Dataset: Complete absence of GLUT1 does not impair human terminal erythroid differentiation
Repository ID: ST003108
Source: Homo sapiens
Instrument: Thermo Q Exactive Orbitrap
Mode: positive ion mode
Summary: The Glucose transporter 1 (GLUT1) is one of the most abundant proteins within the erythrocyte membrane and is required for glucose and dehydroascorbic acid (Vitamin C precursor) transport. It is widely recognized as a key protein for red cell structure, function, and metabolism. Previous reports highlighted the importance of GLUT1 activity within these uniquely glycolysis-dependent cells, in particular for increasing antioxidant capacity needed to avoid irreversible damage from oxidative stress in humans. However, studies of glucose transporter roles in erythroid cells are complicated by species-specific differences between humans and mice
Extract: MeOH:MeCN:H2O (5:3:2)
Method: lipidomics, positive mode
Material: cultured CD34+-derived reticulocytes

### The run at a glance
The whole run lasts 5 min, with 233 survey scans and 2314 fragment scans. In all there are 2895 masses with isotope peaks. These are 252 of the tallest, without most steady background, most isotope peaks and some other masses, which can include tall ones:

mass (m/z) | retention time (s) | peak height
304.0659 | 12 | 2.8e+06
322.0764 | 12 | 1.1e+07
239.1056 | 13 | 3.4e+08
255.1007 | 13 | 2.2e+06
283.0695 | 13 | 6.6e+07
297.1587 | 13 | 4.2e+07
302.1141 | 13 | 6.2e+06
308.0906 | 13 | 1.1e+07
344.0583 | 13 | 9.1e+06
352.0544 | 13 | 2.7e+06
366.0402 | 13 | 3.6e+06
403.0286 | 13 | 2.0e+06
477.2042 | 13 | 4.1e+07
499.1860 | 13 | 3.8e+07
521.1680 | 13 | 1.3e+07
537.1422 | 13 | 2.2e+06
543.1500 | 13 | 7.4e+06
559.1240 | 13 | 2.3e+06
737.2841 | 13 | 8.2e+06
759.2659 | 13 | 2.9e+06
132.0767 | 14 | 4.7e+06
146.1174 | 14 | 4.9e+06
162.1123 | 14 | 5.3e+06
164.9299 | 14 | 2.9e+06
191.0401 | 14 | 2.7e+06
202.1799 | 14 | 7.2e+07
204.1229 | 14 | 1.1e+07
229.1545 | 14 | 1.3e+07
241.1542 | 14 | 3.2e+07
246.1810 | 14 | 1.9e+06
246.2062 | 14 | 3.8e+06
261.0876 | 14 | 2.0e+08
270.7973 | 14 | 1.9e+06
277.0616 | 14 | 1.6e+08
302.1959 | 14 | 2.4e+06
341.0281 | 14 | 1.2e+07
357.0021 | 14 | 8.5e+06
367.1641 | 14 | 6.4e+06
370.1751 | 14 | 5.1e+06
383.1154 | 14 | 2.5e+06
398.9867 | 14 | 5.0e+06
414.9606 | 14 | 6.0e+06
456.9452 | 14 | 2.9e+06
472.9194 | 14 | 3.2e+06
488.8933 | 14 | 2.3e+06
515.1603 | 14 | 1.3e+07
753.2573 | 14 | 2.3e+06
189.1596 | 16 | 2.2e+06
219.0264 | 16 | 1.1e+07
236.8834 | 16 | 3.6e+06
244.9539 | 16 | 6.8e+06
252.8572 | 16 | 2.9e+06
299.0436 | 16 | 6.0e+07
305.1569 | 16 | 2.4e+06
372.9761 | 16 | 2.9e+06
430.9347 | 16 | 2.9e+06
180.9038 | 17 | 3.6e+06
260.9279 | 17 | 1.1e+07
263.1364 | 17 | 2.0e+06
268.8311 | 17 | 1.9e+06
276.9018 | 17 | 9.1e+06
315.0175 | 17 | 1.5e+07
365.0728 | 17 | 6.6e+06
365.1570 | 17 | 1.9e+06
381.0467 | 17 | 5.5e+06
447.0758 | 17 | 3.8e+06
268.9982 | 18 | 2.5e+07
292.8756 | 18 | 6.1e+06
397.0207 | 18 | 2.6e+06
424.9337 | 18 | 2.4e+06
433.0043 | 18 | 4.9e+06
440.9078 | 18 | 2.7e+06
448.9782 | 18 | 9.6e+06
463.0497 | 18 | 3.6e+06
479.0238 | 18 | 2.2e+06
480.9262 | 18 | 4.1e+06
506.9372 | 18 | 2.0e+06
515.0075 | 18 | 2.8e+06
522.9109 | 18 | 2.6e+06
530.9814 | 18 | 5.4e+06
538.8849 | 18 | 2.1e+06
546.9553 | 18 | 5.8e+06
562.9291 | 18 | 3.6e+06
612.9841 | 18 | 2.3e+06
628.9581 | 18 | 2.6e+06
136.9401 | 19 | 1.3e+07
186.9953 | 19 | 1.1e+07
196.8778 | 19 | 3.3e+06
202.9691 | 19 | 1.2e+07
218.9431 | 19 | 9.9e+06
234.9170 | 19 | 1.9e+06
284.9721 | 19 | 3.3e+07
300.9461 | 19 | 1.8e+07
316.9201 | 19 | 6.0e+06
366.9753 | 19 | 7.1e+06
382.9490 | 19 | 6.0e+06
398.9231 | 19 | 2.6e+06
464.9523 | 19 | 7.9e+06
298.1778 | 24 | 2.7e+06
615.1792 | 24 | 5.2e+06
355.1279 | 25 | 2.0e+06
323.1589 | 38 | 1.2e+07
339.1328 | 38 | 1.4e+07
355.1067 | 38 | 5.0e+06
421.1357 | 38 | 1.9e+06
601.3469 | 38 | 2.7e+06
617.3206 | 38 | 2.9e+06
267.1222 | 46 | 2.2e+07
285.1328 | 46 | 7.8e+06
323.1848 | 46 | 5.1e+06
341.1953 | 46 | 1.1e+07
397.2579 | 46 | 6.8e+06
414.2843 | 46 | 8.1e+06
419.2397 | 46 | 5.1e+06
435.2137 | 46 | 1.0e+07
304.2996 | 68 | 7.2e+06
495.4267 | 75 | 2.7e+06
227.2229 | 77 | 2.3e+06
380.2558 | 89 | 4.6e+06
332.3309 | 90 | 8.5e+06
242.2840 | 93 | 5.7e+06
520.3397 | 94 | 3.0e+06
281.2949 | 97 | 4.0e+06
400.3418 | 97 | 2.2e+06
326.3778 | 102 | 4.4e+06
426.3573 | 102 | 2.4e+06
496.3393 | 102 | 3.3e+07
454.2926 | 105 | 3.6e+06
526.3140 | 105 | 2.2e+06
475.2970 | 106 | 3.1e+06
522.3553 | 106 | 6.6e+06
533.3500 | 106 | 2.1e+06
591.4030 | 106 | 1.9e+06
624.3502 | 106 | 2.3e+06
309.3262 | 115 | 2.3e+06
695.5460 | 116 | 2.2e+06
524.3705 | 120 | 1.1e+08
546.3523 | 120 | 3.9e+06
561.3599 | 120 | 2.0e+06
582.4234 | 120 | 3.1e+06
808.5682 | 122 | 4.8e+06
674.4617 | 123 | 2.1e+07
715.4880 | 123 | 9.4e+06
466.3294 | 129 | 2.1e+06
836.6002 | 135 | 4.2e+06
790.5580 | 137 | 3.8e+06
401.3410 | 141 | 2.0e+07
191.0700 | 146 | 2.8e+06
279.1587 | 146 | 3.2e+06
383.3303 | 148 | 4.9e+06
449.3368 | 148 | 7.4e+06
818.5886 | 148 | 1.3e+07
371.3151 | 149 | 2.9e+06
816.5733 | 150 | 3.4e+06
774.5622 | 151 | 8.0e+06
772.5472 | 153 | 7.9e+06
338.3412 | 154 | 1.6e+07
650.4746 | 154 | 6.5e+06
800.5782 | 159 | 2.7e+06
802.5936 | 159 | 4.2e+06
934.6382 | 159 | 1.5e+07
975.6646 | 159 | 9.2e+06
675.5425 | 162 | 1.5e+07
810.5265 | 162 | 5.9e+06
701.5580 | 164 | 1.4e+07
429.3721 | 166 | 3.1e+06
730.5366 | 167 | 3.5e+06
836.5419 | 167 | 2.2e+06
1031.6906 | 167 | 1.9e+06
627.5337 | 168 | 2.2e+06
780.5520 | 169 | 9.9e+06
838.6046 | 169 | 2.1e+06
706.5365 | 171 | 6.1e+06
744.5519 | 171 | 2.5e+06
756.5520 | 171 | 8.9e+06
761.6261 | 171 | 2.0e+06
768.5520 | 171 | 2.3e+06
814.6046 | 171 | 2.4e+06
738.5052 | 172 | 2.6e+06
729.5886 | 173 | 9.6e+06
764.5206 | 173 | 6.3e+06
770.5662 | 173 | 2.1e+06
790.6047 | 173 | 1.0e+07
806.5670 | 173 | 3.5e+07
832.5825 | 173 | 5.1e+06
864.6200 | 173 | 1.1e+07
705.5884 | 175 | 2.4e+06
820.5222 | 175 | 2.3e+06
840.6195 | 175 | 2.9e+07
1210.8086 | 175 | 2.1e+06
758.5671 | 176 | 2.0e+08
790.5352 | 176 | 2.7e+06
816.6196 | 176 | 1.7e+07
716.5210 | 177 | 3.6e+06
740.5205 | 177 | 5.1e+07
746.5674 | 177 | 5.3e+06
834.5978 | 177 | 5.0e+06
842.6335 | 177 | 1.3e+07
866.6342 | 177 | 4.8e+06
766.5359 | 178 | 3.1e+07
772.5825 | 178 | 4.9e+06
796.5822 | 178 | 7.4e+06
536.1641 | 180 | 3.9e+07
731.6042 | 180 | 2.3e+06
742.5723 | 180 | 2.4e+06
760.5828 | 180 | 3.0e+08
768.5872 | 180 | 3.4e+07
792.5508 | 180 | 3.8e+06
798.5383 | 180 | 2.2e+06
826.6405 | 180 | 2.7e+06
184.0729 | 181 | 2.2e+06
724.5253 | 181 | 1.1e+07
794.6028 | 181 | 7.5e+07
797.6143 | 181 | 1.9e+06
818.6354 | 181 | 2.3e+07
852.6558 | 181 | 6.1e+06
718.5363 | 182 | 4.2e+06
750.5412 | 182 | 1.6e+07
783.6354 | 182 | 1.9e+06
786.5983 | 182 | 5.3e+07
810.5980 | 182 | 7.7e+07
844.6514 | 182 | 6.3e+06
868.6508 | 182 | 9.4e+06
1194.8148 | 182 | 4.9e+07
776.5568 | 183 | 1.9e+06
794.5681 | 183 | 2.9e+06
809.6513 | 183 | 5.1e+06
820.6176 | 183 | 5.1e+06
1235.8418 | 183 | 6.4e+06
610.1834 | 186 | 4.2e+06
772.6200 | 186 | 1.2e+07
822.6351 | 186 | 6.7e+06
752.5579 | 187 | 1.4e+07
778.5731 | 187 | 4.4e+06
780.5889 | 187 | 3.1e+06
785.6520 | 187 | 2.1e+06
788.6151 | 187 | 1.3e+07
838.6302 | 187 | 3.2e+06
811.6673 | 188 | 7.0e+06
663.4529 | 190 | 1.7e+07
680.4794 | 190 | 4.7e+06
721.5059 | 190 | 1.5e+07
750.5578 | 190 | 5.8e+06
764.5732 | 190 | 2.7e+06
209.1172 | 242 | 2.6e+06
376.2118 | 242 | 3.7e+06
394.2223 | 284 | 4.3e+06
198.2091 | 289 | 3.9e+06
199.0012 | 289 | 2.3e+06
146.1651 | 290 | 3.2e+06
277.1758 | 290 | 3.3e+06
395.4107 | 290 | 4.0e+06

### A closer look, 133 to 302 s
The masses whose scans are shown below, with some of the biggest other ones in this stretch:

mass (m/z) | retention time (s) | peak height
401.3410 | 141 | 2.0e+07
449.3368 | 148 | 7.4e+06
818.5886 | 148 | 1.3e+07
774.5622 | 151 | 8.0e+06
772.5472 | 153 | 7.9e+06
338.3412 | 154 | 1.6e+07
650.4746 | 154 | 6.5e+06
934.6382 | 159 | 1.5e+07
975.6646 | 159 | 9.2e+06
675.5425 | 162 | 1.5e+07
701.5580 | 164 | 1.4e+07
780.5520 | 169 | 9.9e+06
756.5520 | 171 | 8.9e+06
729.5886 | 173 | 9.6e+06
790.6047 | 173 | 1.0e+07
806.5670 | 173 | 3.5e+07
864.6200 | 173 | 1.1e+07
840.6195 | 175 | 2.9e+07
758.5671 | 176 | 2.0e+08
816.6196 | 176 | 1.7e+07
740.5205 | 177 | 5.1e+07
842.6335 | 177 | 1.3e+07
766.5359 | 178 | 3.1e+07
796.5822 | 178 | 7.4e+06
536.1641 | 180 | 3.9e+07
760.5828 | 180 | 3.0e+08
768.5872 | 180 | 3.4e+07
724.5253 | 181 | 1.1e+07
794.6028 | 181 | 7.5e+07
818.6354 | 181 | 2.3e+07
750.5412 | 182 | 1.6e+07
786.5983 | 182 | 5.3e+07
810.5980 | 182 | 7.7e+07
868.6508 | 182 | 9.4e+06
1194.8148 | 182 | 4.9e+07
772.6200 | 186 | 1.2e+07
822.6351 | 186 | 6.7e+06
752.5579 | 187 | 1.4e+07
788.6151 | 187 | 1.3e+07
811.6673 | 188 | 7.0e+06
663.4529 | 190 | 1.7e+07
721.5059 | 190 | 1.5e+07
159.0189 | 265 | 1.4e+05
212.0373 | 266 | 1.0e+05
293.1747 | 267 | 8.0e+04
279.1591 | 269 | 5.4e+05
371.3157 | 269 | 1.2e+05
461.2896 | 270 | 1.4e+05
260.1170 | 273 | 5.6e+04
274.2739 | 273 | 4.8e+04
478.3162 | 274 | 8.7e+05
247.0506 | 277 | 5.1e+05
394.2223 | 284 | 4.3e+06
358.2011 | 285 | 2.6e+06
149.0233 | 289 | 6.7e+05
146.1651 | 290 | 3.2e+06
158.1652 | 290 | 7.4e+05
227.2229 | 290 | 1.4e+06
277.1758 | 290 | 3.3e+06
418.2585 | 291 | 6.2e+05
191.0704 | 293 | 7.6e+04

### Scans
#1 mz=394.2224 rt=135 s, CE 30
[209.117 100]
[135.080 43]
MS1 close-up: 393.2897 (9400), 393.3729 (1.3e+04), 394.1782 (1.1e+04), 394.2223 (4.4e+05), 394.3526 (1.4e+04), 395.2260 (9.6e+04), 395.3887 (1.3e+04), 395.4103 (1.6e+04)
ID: [M+NH4]+ of C21H28O6, probably Bisphenol A bis(2,3-dihydroxypropyl) ether, CC(C)(c1ccc(OCC(O)CO)cc1)c1ccc(OCC(O)CO)cc1. Likely class: Benzene and substituted derivatives.
Possible structures for C21H28O6 [M+NH4]+ (probability):
Bisphenol A bis(2,3-dihydroxypropyl) ether, CC(C)(c1ccc(OCC(O)CO)cc1)c1ccc(OCC(O)CO)cc1 (0.80)
something else (0.20)

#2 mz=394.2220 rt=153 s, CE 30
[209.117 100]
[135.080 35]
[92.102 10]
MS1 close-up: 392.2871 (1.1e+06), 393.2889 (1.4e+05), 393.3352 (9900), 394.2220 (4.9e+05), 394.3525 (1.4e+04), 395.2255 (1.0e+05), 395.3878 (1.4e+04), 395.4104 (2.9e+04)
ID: Best structure, with high confidence: Bisphenol A bis(2,3-dihydroxypropyl) ether, CC(C)(c1ccc(OCC(O)CO)cc1)c1ccc(OCC(O)CO)cc1 (C21H28O6, [M+NH4]+). Likely class: Benzene and substituted derivatives.
Possible structures for C21H28O6 [M+NH4]+ (probability):
Bisphenol A bis(2,3-dihydroxypropyl) ether, CC(C)(c1ccc(OCC(O)CO)cc1)c1ccc(OCC(O)CO)cc1 (0.93)
something else (0.07)

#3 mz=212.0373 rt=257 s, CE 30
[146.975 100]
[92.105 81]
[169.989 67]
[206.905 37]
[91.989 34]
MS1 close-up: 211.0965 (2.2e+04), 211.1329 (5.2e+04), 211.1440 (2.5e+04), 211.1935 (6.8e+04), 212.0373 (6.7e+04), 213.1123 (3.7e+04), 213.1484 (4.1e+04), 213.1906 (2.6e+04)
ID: Likely iron adduct ion: FeC8H14NO2+. This scan alone may not settle the call. The spectrum may be mixed.

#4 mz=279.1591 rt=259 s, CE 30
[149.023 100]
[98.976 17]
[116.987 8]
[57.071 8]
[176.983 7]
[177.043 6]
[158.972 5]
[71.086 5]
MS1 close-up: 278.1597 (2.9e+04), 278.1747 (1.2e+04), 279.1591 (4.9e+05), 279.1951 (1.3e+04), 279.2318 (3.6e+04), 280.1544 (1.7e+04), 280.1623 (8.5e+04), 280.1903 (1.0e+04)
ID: Tentatively MEHP, CCCCC(CC)COC(=O)c1ccccc1C(=O)O (C16H22O4, [M+H]+). Likely class: Benzene and substituted derivatives.
Possible structures for C16H22O4 [M+H]+ (probability):
MEHP, CCCCC(CC)COC(=O)c1ccccc1C(=O)O (0.55)
Dibutyl phthalate, CCCCOC(=O)c1ccccc1C(=O)OCCCC (0.08)
Octyl hydrogen phthalate, CCCCCCCCOC(=O)c1ccccc1C(=O)O (0.06)
Diisobutyl phthalate, CC(C)COC(=O)c1ccccc1C(=O)OCC(C)C (0.04)
something else (0.27)

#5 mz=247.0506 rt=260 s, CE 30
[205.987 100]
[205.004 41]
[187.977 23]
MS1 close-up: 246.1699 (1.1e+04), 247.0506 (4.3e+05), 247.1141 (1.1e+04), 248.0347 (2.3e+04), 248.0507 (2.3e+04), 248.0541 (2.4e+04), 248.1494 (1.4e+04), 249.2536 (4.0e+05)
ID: Likely inorganic or metal-containing ion.

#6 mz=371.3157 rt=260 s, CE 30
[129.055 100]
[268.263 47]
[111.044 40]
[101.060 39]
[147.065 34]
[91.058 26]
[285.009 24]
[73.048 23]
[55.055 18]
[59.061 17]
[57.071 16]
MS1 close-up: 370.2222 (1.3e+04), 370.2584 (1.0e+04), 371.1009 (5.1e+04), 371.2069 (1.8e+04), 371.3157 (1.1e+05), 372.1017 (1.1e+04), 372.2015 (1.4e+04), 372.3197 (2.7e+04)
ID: [M+H]+ of C22H42O4, probably Di(2-ethylhexyl) adipate, CCCCC(CC)COC(=O)CCCCC(=O)OCC(CC)CCCC. Likely class: Fatty Acyls.
Possible structures for C22H42O4 [M+H]+ (probability):
Di(2-ethylhexyl) adipate, CCCCC(CC)COC(=O)CCCCC(=O)OCC(CC)CCCC (0.81)
Dioctyl adipate, CCCCCCCCOC(=O)CCCCC(=O)OCCCCCCCC (0.05)
something else (0.14)

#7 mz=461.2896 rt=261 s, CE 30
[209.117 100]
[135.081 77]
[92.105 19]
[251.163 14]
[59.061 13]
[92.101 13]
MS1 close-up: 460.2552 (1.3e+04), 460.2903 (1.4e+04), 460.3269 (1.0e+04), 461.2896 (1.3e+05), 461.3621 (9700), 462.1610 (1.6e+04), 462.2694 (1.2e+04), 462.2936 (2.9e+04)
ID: Ion formula probably C27H41O6+. This ion alone may not settle the call.

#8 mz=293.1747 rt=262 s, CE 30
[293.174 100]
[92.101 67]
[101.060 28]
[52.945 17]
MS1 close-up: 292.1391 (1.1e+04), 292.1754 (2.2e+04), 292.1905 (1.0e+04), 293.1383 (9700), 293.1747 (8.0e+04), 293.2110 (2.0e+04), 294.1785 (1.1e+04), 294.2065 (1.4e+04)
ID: Ion formula probably C17H25O4+. This scan alone may not settle the call.

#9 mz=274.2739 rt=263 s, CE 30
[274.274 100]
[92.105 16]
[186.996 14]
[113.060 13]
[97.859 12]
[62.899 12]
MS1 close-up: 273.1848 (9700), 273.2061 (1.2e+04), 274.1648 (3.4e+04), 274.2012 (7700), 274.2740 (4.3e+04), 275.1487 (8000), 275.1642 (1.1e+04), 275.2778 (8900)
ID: Ion formula probably C16H36NO2+. The spectrum may be mixed.

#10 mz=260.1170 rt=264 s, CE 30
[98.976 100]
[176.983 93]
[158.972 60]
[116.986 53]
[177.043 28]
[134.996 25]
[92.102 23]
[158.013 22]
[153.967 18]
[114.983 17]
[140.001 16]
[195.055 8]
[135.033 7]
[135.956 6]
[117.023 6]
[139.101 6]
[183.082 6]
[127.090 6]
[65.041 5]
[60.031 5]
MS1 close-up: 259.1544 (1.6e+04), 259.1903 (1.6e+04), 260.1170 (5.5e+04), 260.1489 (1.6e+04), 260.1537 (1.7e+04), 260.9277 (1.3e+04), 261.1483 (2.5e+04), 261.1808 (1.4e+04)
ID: Likely calcium adduct ion: CaC10H22NO4+. The spectrum may be mixed.

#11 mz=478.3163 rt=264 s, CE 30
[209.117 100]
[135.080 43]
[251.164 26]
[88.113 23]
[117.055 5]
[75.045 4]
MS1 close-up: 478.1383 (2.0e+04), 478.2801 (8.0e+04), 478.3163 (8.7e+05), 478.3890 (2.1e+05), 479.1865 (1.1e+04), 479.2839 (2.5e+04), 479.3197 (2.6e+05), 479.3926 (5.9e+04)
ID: Ion formula probably C27H44NO6+.

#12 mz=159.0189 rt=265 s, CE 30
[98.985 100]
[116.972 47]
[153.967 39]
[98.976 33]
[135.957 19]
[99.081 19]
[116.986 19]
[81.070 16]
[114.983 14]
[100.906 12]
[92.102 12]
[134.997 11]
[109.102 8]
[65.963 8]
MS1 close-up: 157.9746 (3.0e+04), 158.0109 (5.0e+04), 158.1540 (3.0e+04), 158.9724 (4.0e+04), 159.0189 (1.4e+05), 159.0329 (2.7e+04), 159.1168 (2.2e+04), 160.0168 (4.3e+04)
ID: Likely inorganic or metal-containing ion. The spectrum may be mixed.

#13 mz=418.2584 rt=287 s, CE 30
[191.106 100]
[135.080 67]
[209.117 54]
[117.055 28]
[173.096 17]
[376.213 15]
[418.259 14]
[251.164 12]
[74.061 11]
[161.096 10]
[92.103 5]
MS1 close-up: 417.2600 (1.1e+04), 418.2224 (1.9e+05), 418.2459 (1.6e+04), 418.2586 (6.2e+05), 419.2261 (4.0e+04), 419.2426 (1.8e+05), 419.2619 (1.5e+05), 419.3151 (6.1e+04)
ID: Likely formula C24H32O5 ([M+NH4]+, ion C24H36NO5+). Likely class: Benzene and substituted derivatives.
Possible structures for C24H32O5 [M+NH4]+ (probability):
CCCOCC(O)COc1ccc(C(C)(C)c2ccc(OCC3CO3)cc2)cc1 (0.27)
CC(C)OCC(O)COc1ccc(C(C)(C)c2ccc(OCC3CO3)cc2)cc1 (in silico) (0.16)
something else (0.57)

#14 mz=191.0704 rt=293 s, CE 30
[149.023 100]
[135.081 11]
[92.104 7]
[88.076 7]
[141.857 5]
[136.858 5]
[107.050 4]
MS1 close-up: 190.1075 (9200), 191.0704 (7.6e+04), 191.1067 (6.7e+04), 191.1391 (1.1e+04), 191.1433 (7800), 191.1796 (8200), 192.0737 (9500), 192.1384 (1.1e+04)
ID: Composition C11H11O3+; not identified further.
Possible structures for C11H12O4 [M+H-H2O]+ (probability):
2-propoxycarbonylbenzoic acid, CCCOC(=O)c1ccccc1C(=O)O (0.12)
something else (0.88)

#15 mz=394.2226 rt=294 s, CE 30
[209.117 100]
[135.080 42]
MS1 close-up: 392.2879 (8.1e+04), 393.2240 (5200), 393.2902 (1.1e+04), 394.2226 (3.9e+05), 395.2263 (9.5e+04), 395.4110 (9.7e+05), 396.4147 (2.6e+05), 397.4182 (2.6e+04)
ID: Best structure, with high confidence: Bisphenol A bis(2,3-dihydroxypropyl) ether, CC(C)(c1ccc(OCC(O)CO)cc1)c1ccc(OCC(O)CO)cc1 (C21H28O6, [M+NH4]+). Likely class: Benzene and substituted derivatives.
Possible structures for C21H28O6 [M+NH4]+ (probability):
Bisphenol A bis(2,3-dihydroxypropyl) ether, CC(C)(c1ccc(OCC(O)CO)cc1)c1ccc(OCC(O)CO)cc1 (0.91)
something else (0.09)

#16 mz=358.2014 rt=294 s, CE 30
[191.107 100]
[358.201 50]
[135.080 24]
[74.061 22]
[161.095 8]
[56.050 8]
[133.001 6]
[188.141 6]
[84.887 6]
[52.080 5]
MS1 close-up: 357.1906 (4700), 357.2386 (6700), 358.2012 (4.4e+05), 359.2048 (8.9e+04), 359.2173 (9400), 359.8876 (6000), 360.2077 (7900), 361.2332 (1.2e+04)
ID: Composition C21H28NO4+; not identified further. Likely class: Benzene and substituted derivatives.

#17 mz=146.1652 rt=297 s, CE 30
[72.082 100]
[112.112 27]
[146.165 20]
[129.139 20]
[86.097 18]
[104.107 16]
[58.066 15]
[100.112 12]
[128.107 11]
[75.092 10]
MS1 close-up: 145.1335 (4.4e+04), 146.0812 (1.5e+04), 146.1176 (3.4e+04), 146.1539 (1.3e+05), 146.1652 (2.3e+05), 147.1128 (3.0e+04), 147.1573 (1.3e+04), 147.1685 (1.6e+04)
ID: spermidine, NCCCCNCCCN or a close isomer (C7H19N3, [M+H]+).
Possible structures for C7H19N3 [M+H]+ (probability):
spermidine, NCCCCNCCCN (0.45)
something else (0.55)

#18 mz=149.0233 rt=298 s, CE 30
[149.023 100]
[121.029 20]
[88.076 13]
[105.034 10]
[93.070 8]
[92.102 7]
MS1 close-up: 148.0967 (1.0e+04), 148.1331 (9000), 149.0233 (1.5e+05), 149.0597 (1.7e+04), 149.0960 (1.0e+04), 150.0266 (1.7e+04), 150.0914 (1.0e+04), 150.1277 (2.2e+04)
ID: Composition C8H5O3+; not identified further.

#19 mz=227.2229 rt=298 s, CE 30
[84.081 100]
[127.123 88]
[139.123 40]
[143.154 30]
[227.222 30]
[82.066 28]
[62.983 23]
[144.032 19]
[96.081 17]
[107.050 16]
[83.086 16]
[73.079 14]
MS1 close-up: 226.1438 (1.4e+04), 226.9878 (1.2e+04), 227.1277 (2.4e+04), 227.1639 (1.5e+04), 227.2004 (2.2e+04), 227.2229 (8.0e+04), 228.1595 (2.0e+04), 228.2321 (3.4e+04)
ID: Likely formula C12H26N4 ([M+H]+, ion C12H27N4+).
Possible structures for C12H26N4 [M+H]+ (probability):
1,5,9,13-tetrazacyclohexadec-13-ene, C1=NCCCNCCCNCCCNCC1 (0.28)
2-[4-(1,3-diazinan-2-yl)butyl]-1,3-diazinane, C1CNC(CCCCC2NCCCN2)NC1 (0.06)
1,4,8,11-tetrazabicyclo[6.6.2]hexadecane, C1CNCCN2CCCNCCN(C1)CC2 (0.05)
1-[4-(1,3-diazinan-2-yl)butyl]-1,3-diazinane, C1CNC(CCCCN2CCCNC2)NC1 (0.03)
something else (0.58)

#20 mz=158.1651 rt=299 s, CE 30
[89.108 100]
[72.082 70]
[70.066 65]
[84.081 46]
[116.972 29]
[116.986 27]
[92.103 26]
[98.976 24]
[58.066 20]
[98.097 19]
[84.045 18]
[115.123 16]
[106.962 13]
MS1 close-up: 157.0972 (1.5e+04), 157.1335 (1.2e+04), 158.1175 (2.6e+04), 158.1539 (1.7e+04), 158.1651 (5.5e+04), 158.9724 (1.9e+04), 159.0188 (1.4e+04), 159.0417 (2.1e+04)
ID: Likely formula C8H19N3 ([M+H]+, ion C8H20N3+).
Possible structures for C8H19N3 [M+H]+ (probability):
N'-[3-(aziridin-1-yl)propyl]propane-1,3-diamine, NCCCNCCCN1CC1 (0.20)
NCC=CCNCCCCN (in silico) (0.12)
something else (0.68)

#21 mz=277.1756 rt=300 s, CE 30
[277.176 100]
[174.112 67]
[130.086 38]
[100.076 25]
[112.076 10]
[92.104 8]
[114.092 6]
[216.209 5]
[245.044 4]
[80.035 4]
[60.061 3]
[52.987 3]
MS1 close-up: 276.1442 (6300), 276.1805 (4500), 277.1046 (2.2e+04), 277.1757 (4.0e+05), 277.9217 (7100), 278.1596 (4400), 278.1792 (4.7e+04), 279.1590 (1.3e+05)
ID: Ion formula probably C12H25N2O5+.

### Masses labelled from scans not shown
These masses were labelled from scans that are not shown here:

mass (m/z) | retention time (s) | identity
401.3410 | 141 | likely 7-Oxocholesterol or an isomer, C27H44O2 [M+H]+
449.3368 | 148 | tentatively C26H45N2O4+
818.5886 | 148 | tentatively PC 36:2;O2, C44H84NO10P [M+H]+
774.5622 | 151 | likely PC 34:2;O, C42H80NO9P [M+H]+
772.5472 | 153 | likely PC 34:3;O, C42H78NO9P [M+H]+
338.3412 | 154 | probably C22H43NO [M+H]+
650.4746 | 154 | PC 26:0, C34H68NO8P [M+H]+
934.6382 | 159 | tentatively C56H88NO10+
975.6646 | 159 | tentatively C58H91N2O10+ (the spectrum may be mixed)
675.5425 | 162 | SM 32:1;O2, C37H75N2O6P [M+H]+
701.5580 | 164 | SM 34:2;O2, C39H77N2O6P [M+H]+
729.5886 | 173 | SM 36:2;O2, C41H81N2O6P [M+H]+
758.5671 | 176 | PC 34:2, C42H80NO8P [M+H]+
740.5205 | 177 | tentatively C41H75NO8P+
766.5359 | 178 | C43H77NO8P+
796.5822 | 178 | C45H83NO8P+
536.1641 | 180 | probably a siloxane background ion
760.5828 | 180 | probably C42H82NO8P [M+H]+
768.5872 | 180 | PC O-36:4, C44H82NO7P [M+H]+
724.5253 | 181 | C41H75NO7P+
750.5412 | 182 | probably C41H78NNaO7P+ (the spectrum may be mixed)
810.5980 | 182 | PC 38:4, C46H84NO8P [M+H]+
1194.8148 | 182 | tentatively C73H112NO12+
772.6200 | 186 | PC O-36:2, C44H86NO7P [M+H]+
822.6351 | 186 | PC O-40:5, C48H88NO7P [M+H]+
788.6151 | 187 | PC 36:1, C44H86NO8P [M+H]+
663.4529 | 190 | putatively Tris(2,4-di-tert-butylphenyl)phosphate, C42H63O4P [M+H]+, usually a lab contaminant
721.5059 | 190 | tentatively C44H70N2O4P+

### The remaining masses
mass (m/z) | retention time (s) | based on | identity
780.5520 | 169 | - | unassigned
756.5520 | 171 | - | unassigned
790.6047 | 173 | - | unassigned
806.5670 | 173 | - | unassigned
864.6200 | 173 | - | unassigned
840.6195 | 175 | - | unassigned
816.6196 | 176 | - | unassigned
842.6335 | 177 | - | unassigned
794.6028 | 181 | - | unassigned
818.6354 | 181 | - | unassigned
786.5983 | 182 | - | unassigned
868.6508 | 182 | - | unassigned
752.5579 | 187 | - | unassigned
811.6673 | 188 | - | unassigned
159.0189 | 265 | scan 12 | probably an inorganic or metal-containing ion
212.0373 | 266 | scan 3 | probably an iron adduct ion
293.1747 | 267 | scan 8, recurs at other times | tentatively C17H25O4+ (perhaps background, or a peak's tail)
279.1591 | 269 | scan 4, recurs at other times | tentatively MEHP, C16H22O4 [M+H]+, usually a lab contaminant (perhaps background, or a peak's tail)
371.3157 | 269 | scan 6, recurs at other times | likely Di(2-ethylhexyl) adipate, C22H42O4 [M+H]+, usually a lab contaminant (perhaps background, or a peak's tail)
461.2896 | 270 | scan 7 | tentatively C27H41O6+
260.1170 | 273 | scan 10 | probably a calcium adduct ion
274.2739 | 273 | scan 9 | tentatively C16H36NO2+ (the spectrum may be mixed)
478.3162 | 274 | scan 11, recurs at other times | tentatively C27H44NO6+ (perhaps background, or a peak's tail)
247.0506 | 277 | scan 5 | probably an inorganic or metal-containing ion
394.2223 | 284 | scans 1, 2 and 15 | likely Bisphenol A bis(2,3-dihydroxypropyl) ether, C21H28O6 [M+NH4]+, usually a lab contaminant
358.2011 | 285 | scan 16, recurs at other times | C21H28NO4+ (perhaps background, or a peak's tail)
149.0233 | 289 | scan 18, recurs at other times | C8H5O3+ (perhaps background, or a peak's tail)
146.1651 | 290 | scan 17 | spermidine or an isomer, C7H19N3 [M+H]+
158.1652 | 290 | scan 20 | probably C8H19N3 [M+H]+
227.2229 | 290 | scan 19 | probably C12H26N4 [M+H]+
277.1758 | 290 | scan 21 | tentatively C12H25N2O5+
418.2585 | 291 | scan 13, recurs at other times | probably C24H32O5 [M+NH4]+ (perhaps background, or a peak's tail)
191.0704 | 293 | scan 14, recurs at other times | C11H11O3+ (perhaps background, or a peak's tail)